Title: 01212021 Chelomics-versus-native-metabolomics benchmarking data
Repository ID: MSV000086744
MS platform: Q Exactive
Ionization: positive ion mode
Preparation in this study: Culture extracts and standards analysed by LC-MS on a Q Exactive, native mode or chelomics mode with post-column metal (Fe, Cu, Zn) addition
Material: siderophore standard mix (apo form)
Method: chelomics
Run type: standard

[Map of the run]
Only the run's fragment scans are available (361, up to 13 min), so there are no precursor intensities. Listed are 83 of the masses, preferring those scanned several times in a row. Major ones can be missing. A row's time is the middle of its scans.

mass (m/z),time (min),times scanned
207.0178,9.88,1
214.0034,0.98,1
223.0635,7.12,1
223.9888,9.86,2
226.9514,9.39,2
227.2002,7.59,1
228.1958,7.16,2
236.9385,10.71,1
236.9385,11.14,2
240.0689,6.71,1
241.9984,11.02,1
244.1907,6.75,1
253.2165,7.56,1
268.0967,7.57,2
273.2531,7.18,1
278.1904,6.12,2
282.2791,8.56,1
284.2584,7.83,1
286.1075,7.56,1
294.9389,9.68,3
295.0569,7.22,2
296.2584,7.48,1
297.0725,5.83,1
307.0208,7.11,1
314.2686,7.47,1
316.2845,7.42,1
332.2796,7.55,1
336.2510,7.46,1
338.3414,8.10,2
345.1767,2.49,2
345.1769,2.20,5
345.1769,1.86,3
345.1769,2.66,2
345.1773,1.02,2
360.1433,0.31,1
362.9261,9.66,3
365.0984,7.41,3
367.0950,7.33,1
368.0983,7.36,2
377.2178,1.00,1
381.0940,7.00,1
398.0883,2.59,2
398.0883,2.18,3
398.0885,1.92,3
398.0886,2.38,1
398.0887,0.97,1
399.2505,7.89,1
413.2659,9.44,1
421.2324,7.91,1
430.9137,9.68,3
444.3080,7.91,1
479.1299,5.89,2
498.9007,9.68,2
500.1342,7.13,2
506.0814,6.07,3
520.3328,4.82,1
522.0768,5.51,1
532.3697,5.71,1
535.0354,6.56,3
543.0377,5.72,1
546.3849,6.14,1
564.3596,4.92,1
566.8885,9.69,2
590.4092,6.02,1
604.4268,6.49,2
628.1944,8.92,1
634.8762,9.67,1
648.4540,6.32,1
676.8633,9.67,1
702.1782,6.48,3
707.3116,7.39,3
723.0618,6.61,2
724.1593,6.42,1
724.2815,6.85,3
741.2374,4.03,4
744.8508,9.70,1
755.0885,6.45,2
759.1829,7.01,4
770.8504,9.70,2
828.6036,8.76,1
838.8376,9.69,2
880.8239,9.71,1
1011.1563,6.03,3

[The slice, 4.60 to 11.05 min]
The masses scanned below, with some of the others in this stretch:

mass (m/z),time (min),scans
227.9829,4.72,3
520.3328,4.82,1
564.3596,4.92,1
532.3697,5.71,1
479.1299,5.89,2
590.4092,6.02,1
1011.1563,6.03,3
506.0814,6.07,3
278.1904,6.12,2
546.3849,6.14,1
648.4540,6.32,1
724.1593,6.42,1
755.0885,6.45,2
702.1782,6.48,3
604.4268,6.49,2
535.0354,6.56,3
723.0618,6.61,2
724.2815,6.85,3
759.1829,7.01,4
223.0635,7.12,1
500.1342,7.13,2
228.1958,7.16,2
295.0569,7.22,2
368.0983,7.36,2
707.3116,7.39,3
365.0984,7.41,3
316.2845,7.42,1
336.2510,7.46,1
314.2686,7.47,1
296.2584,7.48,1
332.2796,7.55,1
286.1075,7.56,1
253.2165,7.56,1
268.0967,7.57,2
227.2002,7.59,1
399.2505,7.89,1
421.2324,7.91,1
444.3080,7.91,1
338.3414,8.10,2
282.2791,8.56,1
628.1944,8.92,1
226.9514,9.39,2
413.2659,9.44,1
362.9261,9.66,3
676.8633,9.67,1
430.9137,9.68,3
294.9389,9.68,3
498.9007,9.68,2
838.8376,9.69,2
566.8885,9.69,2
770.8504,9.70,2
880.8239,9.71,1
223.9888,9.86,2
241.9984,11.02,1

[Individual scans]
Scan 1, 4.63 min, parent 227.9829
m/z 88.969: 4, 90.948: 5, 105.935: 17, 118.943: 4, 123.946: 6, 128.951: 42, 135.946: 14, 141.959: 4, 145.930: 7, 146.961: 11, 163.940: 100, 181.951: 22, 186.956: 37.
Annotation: Reads as inorganic or metal-containing ion. Estimated probability 0.80.

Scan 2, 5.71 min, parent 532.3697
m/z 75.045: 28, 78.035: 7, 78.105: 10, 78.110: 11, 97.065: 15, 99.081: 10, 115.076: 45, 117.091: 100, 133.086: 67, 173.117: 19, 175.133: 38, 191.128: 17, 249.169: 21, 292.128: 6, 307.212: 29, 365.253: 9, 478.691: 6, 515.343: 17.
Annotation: C24H54NO11+; most likely C24H50O11 as [M+NH4]+. No structure assigned. Estimated probability 0.98.
Annotated peaks: m/z 75.045 C3H7O2+; m/z 97.065 C6H9O+; m/z 99.081 C6H11O+; m/z 115.076 C6H11O2+; m/z 117.091 C6H13O2+; m/z 133.086 C6H13O3+; m/z 173.117 C9H17O3+; m/z 175.133 C9H19O3+; m/z 191.128 C9H19O4+; m/z 249.169 C12H25O5+; m/z 515.343 C24H51O11+ (loss of NH3)

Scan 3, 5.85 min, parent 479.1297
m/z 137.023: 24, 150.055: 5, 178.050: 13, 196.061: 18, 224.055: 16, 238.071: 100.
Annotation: The ion is C21H23N2O11+. Estimated probability 1.00. Likely class: Peptidomimetics.
Annotated peaks: m/z 137.023 C7H5O3+; m/z 150.055 C8H8NO2+; m/z 178.050 C9H8NO3+; m/z 196.061 C9H10NO4+; m/z 224.055 C10H10NO5+; m/z 238.071 C11H12NO5+

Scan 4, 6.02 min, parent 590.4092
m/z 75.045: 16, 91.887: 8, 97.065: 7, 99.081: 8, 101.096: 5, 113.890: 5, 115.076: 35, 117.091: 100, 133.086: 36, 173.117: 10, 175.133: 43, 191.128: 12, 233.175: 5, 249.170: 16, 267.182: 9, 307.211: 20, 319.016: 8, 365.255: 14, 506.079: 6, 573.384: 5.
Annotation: C27H60NO12+; most likely C27H56O12 as [M+NH4]+. No structure assigned. Estimated probability 0.98. Likely class: Glycerolipids.
Annotated peaks: m/z 75.045 C3H7O2+; m/z 97.065 C6H9O+; m/z 99.081 C6H11O+; m/z 101.096 C6H13O+; m/z 115.076 C6H11O2+; m/z 117.091 C6H13O2+; m/z 133.086 C6H13O3+; m/z 173.117 C9H17O3+; m/z 175.133 C9H19O3+; m/z 191.128 C9H19O4+; m/z 233.175 C12H25O4+; m/z 249.170 C12H25O5+; m/z 267.182 C12H27O6+; m/z 307.211 C15H31O6+; m/z 573.384 C27H57O12+ (loss of NH3)

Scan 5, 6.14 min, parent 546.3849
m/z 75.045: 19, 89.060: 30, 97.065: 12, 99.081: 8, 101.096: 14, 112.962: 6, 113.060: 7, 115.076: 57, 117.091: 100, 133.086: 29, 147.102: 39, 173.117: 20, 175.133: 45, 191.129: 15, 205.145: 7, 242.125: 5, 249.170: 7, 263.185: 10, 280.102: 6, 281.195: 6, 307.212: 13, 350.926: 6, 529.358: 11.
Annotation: C25H56NO11+; most likely C25H52O11 as [M+NH4]+. No structure assigned. Estimated probability 0.99.
Annotated peaks: m/z 75.045 C3H7O2+; m/z 89.060 C4H9O2+; m/z 97.065 C6H9O+; m/z 99.081 C6H11O+; m/z 101.096 C6H13O+; m/z 113.060 C6H9O2+; m/z 115.076 C6H11O2+; m/z 117.091 C6H13O2+; m/z 133.086 C6H13O3+; m/z 147.102 C7H15O3+; m/z 173.117 C9H17O3+; m/z 175.133 C9H19O3+; m/z 191.129 C9H19O4+; m/z 205.145 C10H21O4+; m/z 242.125 C8H20NO7+; m/z 249.170 C12H25O5+; m/z 263.185 C13H27O5+; m/z 280.102 C10H18NO8+; m/z 281.195 C13H29O6+; m/z 529.358 C25H53O11+ (loss of NH3)

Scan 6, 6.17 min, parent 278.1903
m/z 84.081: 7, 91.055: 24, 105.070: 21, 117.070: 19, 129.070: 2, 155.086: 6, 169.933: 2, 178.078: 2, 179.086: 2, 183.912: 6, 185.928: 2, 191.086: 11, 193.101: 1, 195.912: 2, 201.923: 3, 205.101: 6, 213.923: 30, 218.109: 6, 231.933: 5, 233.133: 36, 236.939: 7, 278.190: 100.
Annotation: The ion is C20H24N+. Estimated probability 1.00. Likely class: Dibenzocycloheptenes.
Annotated peaks: m/z 84.081 C5H10N+; m/z 91.055 C7H7+; m/z 105.070 C8H9+; m/z 117.070 C9H9+; m/z 129.070 C10H9+; m/z 155.086 C12H11+; m/z 179.086 C14H11+ (loss of C6H13N); m/z 191.086 C15H11+ (loss of C5H13N); m/z 193.101 C15H13+ (loss of C5H11N); m/z 205.101 C16H13+ (loss of C4H11N); m/z 218.109 C17H14+•; m/z 233.133 C18H17+ (loss of C2H7N); m/z 278.190 C20H24N+ precursor

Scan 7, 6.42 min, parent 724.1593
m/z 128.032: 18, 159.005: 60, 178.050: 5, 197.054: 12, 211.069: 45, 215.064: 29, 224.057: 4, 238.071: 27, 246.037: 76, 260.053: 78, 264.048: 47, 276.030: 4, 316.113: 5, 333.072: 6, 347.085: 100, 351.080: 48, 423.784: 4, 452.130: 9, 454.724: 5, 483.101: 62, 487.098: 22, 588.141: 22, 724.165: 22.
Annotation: C31H31N3NaO16+; most likely C31H31N3O16 as [M+Na]+. No structure assigned. Estimated probability 0.99.
Annotated peaks: m/z 128.032 C3H7NNaO3+; m/z 159.005 C7H4NaO3+; m/z 178.050 C9H8NO3+; m/z 197.054 C6H10N2NaO4+; m/z 211.069 C7H12N2NaO4+; m/z 215.064 C6H12N2NaO5+; m/z 224.057 C10H10NO5+; m/z 238.071 C11H12NO5+; m/z 724.165 C31H31N3NaO16+ precursor
Ranked candidates for C31H31N3O16 [M+Na]+: COC(=O)C(COC(=O)C(COC(=O)C(CO)NC(=O)c1cccc(O)c1O)NC(=O)c1cccc(O)c1O)NC(=O)c1cccc(O)c1O (in silico) 0.09; CC(OC(=O)C(COC(=O)C(CO)NC(=O)c1cccc(O)c1O)NC(=O)c1cccc(O)c1O)C(NC(=O)c1cccc(O)c1O)C(=O)O (in silico) 0.03; other 0.88

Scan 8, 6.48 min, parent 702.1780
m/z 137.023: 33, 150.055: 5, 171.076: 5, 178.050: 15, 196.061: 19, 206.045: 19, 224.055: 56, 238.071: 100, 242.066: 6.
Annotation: Appears at about the same time as scan 7, and the two masses fit one molecule, C31H31N3O16, as [M+Na]+ there and [M+H]+ here. The ion is then C31H32N3O16+.
Annotated peaks: m/z 137.023 C7H5O3+; m/z 150.055 C8H8NO2+; m/z 171.076 C7H11N2O3+; m/z 178.050 C9H8NO3+; m/z 196.061 C9H10NO4+; m/z 206.045 C10H8NO4+; m/z 224.055 C10H10NO5+; m/z 238.071 C11H12NO5+; m/z 242.066 C10H12NO6+
Ranked candidates for C31H31N3O16 [M+H]+: COC(=O)C(COC(=O)C(COC(=O)C(CO)NC(=O)c1cccc(O)c1O)NC(=O)c1cccc(O)c1O)NC(=O)c1cccc(O)c1O (in silico) 0.22; other 0.78

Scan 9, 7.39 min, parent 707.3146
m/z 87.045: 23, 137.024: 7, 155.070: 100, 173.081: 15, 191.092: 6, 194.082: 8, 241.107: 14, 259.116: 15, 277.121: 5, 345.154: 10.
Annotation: C32H51O17+; most likely C32H50O17 as [M+H]+. No structure assigned. Estimated probability 0.96. Likely class: Carboxylic acids and derivatives.
Annotated peaks: m/z 87.045 C4H7O2+; m/z 137.024 C7H5O3+; m/z 155.070 C8H11O3+; m/z 173.081 C8H13O4+; m/z 191.092 C8H15O5+; m/z 241.107 C12H17O5+; m/z 345.154 C16H25O8+
Ranked candidates for C32H50O17 [M+H]+: CC(O)CC(=O)OC(C)CC(=O)OC(C)CC(=O)OC(C)CC(=O)OC(C)CC(=O)OC(C)CC(=O)OC(C)CC(=O)OC(C)CC(=O)O (in silico) 0.21; CCC(O)C(=O)OC(CC)C(=O)OC(CC)C(=O)OC(CC)C(=O)OC(CC)C(=O)OC(CC)C(=O)OC(CC)C(=O)OC(CC)C(=O)O 0.05; other 0.74

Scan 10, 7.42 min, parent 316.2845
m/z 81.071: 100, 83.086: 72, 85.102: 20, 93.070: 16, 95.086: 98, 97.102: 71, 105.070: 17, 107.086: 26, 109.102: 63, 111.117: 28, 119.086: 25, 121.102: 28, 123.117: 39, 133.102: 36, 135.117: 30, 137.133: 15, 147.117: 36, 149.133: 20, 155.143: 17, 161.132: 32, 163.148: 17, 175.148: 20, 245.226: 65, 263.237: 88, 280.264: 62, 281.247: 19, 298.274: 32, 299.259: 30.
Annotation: The ion is C18H38NO3+. Estimated probability 1.00.
Annotated peaks: m/z 81.071 C6H9+; m/z 83.086 C6H11+; m/z 85.102 C6H13+; m/z 93.070 C7H9+; m/z 95.086 C7H11+; m/z 97.102 C7H13+; m/z 105.070 C8H9+; m/z 107.086 C8H11+; m/z 109.102 C8H13+; m/z 111.117 C8H15+; m/z 119.086 C9H11+; m/z 121.102 C9H13+; m/z 123.117 C9H15+; m/z 133.102 C10H13+; m/z 135.117 C10H15+; m/z 137.133 C10H17+; m/z 147.117 C11H15+; m/z 149.133 C11H17+; m/z 155.143 C10H19O+; m/z 161.132 C12H17+; m/z 163.148 C12H19+; m/z 245.226 C18H29+; m/z 263.237 C18H31O+ (loss of 2 H2O + NH3); m/z 280.264 C18H34NO+ (loss of 2 H2O); m/z 281.247 C18H33O2+ (loss of H2O + NH3); m/z 298.274 C18H36NO2+ (loss of H2O); m/z 299.259 C18H35O3+ (loss of NH3)

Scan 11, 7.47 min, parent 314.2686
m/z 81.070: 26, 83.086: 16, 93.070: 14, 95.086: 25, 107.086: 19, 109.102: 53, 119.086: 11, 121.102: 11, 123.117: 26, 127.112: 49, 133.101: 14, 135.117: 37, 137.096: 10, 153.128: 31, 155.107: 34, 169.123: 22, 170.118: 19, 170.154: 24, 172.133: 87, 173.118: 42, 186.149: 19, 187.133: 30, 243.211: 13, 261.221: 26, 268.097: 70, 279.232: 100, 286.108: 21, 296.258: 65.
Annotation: The ion is C18H36NO3+. Estimated probability 1.00. Likely class: Fatty Acyls.
Annotated peaks: m/z 81.070 C6H9+; m/z 83.086 C6H11+; m/z 93.070 C7H9+; m/z 95.086 C7H11+; m/z 107.086 C8H11+; m/z 109.102 C8H13+; m/z 119.086 C9H11+; m/z 121.102 C9H13+; m/z 123.117 C9H15+; m/z 127.112 C8H15O+; m/z 133.101 C10H13+; m/z 135.117 C10H15+; m/z 137.096 C9H13O+; m/z 153.128 C10H17O+; m/z 155.107 C9H15O2+; m/z 169.123 C10H17O2+; m/z 170.118 C9H16NO2+; m/z 170.154 C10H20NO+; m/z 172.133 C9H18NO2+; m/z 173.118 C9H17O3+; m/z 186.149 C10H20NO2+; m/z 187.133 C10H19O3+; m/z 243.211 C18H27+; m/z 261.221 C18H29O+ (loss of 2 H2O + NH3); m/z 279.232 C18H31O2+ (loss of H2O + NH3); m/z 296.258 C18H34NO2+ (loss of H2O)

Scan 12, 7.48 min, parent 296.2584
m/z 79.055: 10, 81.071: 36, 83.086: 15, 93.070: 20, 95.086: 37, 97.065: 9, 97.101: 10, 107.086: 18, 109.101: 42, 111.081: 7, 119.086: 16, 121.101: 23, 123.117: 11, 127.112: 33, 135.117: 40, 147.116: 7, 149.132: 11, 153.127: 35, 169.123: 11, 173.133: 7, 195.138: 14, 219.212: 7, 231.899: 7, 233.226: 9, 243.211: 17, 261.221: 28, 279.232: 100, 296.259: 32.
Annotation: The ion is C18H34NO2+. Estimated probability 0.98.
Annotated peaks: m/z 79.055 C6H7+; m/z 81.071 C6H9+; m/z 83.086 C6H11+; m/z 93.070 C7H9+; m/z 95.086 C7H11+; m/z 97.065 C6H9O+; m/z 97.101 C7H13+; m/z 107.086 C8H11+; m/z 109.101 C8H13+; m/z 111.081 C7H11O+; m/z 119.086 C9H11+; m/z 121.101 C9H13+; m/z 123.117 C9H15+; m/z 127.112 C8H15O+; m/z 135.117 C10H15+; m/z 147.116 C11H15+; m/z 149.132 C11H17+; m/z 153.127 C10H17O+; m/z 169.123 C10H17O2+; m/z 195.138 C12H19O2+; m/z 219.212 C16H27+ (loss of C2H7NO2); m/z 233.226 C17H29+ (loss of CH5NO2); m/z 243.211 C18H27+ (loss of 2 H2O + NH3); m/z 261.221 C18H29O+ (loss of H2O + NH3); m/z 279.232 C18H31O2+ (loss of NH3); m/z 296.259 C18H34NO2+ precursor

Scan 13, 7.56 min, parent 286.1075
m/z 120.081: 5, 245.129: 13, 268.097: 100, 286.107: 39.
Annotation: C16H16NO4+; most likely C16H15NO4 as [M+H]+. No structure assigned. Estimated probability 0.95.
Annotated peaks: m/z 120.081 C8H10N+; m/z 268.097 C16H14NO3+ (loss of H2O); m/z 286.107 C16H16NO4+ precursor
Ranked candidates for C16H15NO4 [M+H]+: Coumarin 343, O=C(O)c1cc2cc3c4c(c2oc1=O)CCCN4CCC3 0.46; other 0.54

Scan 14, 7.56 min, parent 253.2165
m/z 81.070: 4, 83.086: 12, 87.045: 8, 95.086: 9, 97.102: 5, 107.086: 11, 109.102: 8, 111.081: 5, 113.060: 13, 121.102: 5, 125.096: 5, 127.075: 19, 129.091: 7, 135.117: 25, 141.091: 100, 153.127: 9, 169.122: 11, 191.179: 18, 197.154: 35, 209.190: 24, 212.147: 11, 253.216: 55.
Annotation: The ion is C16H29O2+. Estimated probability 0.98.
Annotated peaks: m/z 81.070 C6H9+; m/z 83.086 C6H11+; m/z 87.045 C4H7O2+; m/z 95.086 C7H11+; m/z 97.102 C7H13+; m/z 107.086 C8H11+; m/z 109.102 C8H13+; m/z 111.081 C7H11O+; m/z 113.060 C6H9O2+; m/z 121.102 C9H13+; m/z 125.096 C8H13O+; m/z 127.075 C7H11O2+; m/z 129.091 C7H13O2+; m/z 135.117 C10H15+; m/z 141.091 C8H13O2+; m/z 153.127 C10H17O+; m/z 169.122 C10H17O2+ (loss of C6H12); m/z 191.179 C14H23+ (loss of C2H6O2); m/z 197.154 C12H21O2+ (loss of C4H8); m/z 209.190 C14H25O+ (loss of C2H4O); m/z 253.216 C16H29O2+ precursor

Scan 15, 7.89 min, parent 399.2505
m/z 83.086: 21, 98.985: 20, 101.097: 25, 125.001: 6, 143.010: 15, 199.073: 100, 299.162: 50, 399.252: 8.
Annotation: Putatively Tri(butoxyethyl)phosphate (C18H39O7P, [M+H]+): CCCCOCCOP(=O)(OCCOCCCC)OCCOCCCC. Belongs to Organic acids and derivatives > Organic phosphoric acids and derivatives.
Annotated peaks: m/z 83.086 C6H11+; m/z 98.985 H4O4P+; m/z 101.097 C6H13O+ (*CCOCCCC); m/z 125.001 C2H6O4P+; m/z 143.010 C2H8O5P+; m/z 199.073 C6H16O5P+; m/z 299.162 C12H28O6P+ (*OP(=O)(OCCOCCCC)OCCOCCCC); m/z 399.252 C18H40O7P+ precursor

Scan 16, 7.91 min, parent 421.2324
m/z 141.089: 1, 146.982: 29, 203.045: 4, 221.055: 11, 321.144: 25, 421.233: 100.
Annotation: Appears at about the same time as scan 15, and the two masses fit one molecule, C18H39O7P, as [M+H]+ there and [M+Na]+ here. The ion is then C18H39NaO7P+.
Annotated peaks: m/z 141.089 C6H14NaO2+; m/z 146.982 C2H5NaO4P+; m/z 203.045 C6H13NaO4P+; m/z 221.055 C6H15NaO5P+; m/z 321.144 C12H27NaO6P+; m/z 421.233 C18H39NaO7P+ precursor
Ranked candidates for C18H39O7P [M+Na]+: Tri(butoxyethyl)phosphate, CCCCOCCOP(=O)(OCCOCCCC)OCCOCCCC 0.17; other 0.83

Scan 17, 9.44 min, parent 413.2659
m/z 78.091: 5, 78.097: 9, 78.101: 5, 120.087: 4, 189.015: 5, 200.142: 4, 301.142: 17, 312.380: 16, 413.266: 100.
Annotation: [M+Na]+ of C24H38O4; a weak lead is Dioctyl Phthalate, CCCCCCCCOC(=O)c1ccccc1C(=O)OCCCCCCCC or something close to it.

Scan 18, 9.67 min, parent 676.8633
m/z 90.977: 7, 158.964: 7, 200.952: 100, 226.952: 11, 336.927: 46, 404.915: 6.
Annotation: Reads as inorganic or metal-containing ion. Estimated probability 0.80.

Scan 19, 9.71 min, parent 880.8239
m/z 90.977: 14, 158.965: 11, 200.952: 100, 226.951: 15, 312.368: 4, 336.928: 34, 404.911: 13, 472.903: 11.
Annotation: Probably not a sample metabolite as such: salt cluster ion, C11H13N2O26Na11K+. Estimated probability 0.63.

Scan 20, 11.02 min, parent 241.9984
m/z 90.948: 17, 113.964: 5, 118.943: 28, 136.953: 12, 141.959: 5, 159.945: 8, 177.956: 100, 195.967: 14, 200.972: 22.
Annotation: Reads as inorganic or metal-containing ion. Estimated probability 0.80.

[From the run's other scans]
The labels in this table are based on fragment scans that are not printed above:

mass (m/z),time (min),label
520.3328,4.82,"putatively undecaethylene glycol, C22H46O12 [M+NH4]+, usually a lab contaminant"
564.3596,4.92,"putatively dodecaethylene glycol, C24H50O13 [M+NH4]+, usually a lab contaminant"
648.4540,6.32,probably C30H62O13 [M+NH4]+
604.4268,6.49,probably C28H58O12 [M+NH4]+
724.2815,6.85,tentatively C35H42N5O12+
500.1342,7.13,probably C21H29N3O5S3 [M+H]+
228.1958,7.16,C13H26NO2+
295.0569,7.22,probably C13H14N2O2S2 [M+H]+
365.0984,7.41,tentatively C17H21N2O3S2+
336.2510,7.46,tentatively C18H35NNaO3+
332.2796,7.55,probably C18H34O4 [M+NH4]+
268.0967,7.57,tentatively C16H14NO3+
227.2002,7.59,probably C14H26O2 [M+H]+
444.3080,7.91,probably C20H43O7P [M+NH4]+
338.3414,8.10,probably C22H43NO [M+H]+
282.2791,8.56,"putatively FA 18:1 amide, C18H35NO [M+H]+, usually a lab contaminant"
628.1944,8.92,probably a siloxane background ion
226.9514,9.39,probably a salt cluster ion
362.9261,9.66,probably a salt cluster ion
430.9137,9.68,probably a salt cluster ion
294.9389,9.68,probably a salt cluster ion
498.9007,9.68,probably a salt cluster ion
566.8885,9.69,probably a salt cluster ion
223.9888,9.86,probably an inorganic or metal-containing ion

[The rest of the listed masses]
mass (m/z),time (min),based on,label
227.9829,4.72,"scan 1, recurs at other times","probably an inorganic or metal-containing ion (perhaps background, or a peak's tail)"
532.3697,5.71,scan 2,probably C24H50O11 [M+NH4]+
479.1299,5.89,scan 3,C21H23N2O11+
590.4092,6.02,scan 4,probably C27H56O12 [M+NH4]+
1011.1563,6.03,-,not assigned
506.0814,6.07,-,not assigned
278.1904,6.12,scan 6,C20H24N+
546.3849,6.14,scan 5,probably C25H52O11 [M+NH4]+
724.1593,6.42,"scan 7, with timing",probably [M+Na]+ of the molecule that gives 702.1782 (C31H31N3O16)
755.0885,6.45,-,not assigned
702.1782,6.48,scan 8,probably C31H31N3O16 [M+H]+
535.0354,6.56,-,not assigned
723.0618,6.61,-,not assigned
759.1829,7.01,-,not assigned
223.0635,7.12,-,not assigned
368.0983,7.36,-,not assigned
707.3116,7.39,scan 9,probably C32H50O17 [M+H]+
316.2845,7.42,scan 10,C18H38NO3+
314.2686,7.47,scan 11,C18H36NO3+
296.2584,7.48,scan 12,C18H34NO2+
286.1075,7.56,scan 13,probably C16H15NO4 [M+H]+
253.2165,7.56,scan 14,C16H29O2+
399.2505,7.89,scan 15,"putatively Tri(butoxyethyl)phosphate, C18H39O7P [M+H]+, usually a lab contaminant"
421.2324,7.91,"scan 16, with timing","probably [M+Na]+ of the molecule that gives 399.2505 (putatively Tri(butoxyethyl)phosphate), usually a lab contaminant"
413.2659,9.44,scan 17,"tentatively Dioctyl Phthalate or an isomer, C24H38O4 [M+Na]+, usually a lab contaminant"
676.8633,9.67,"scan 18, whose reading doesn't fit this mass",not assigned
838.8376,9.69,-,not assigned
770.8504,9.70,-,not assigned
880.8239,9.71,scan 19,probably a salt cluster ion
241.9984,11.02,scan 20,probably an inorganic or metal-containing ion

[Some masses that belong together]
- At 6.48 min, 2 masses probably come from one molecule, C31H31N3O16: 702.1782 [M+H]+ and 724.1593 [M+Na]+.
- At 7.89 min, 2 masses probably come from one molecule, putatively Tri(butoxyethyl)phosphate (C18H39O7P), usually a lab contaminant: 399.2505 [M+H]+ and 421.2324 [M+Na]+.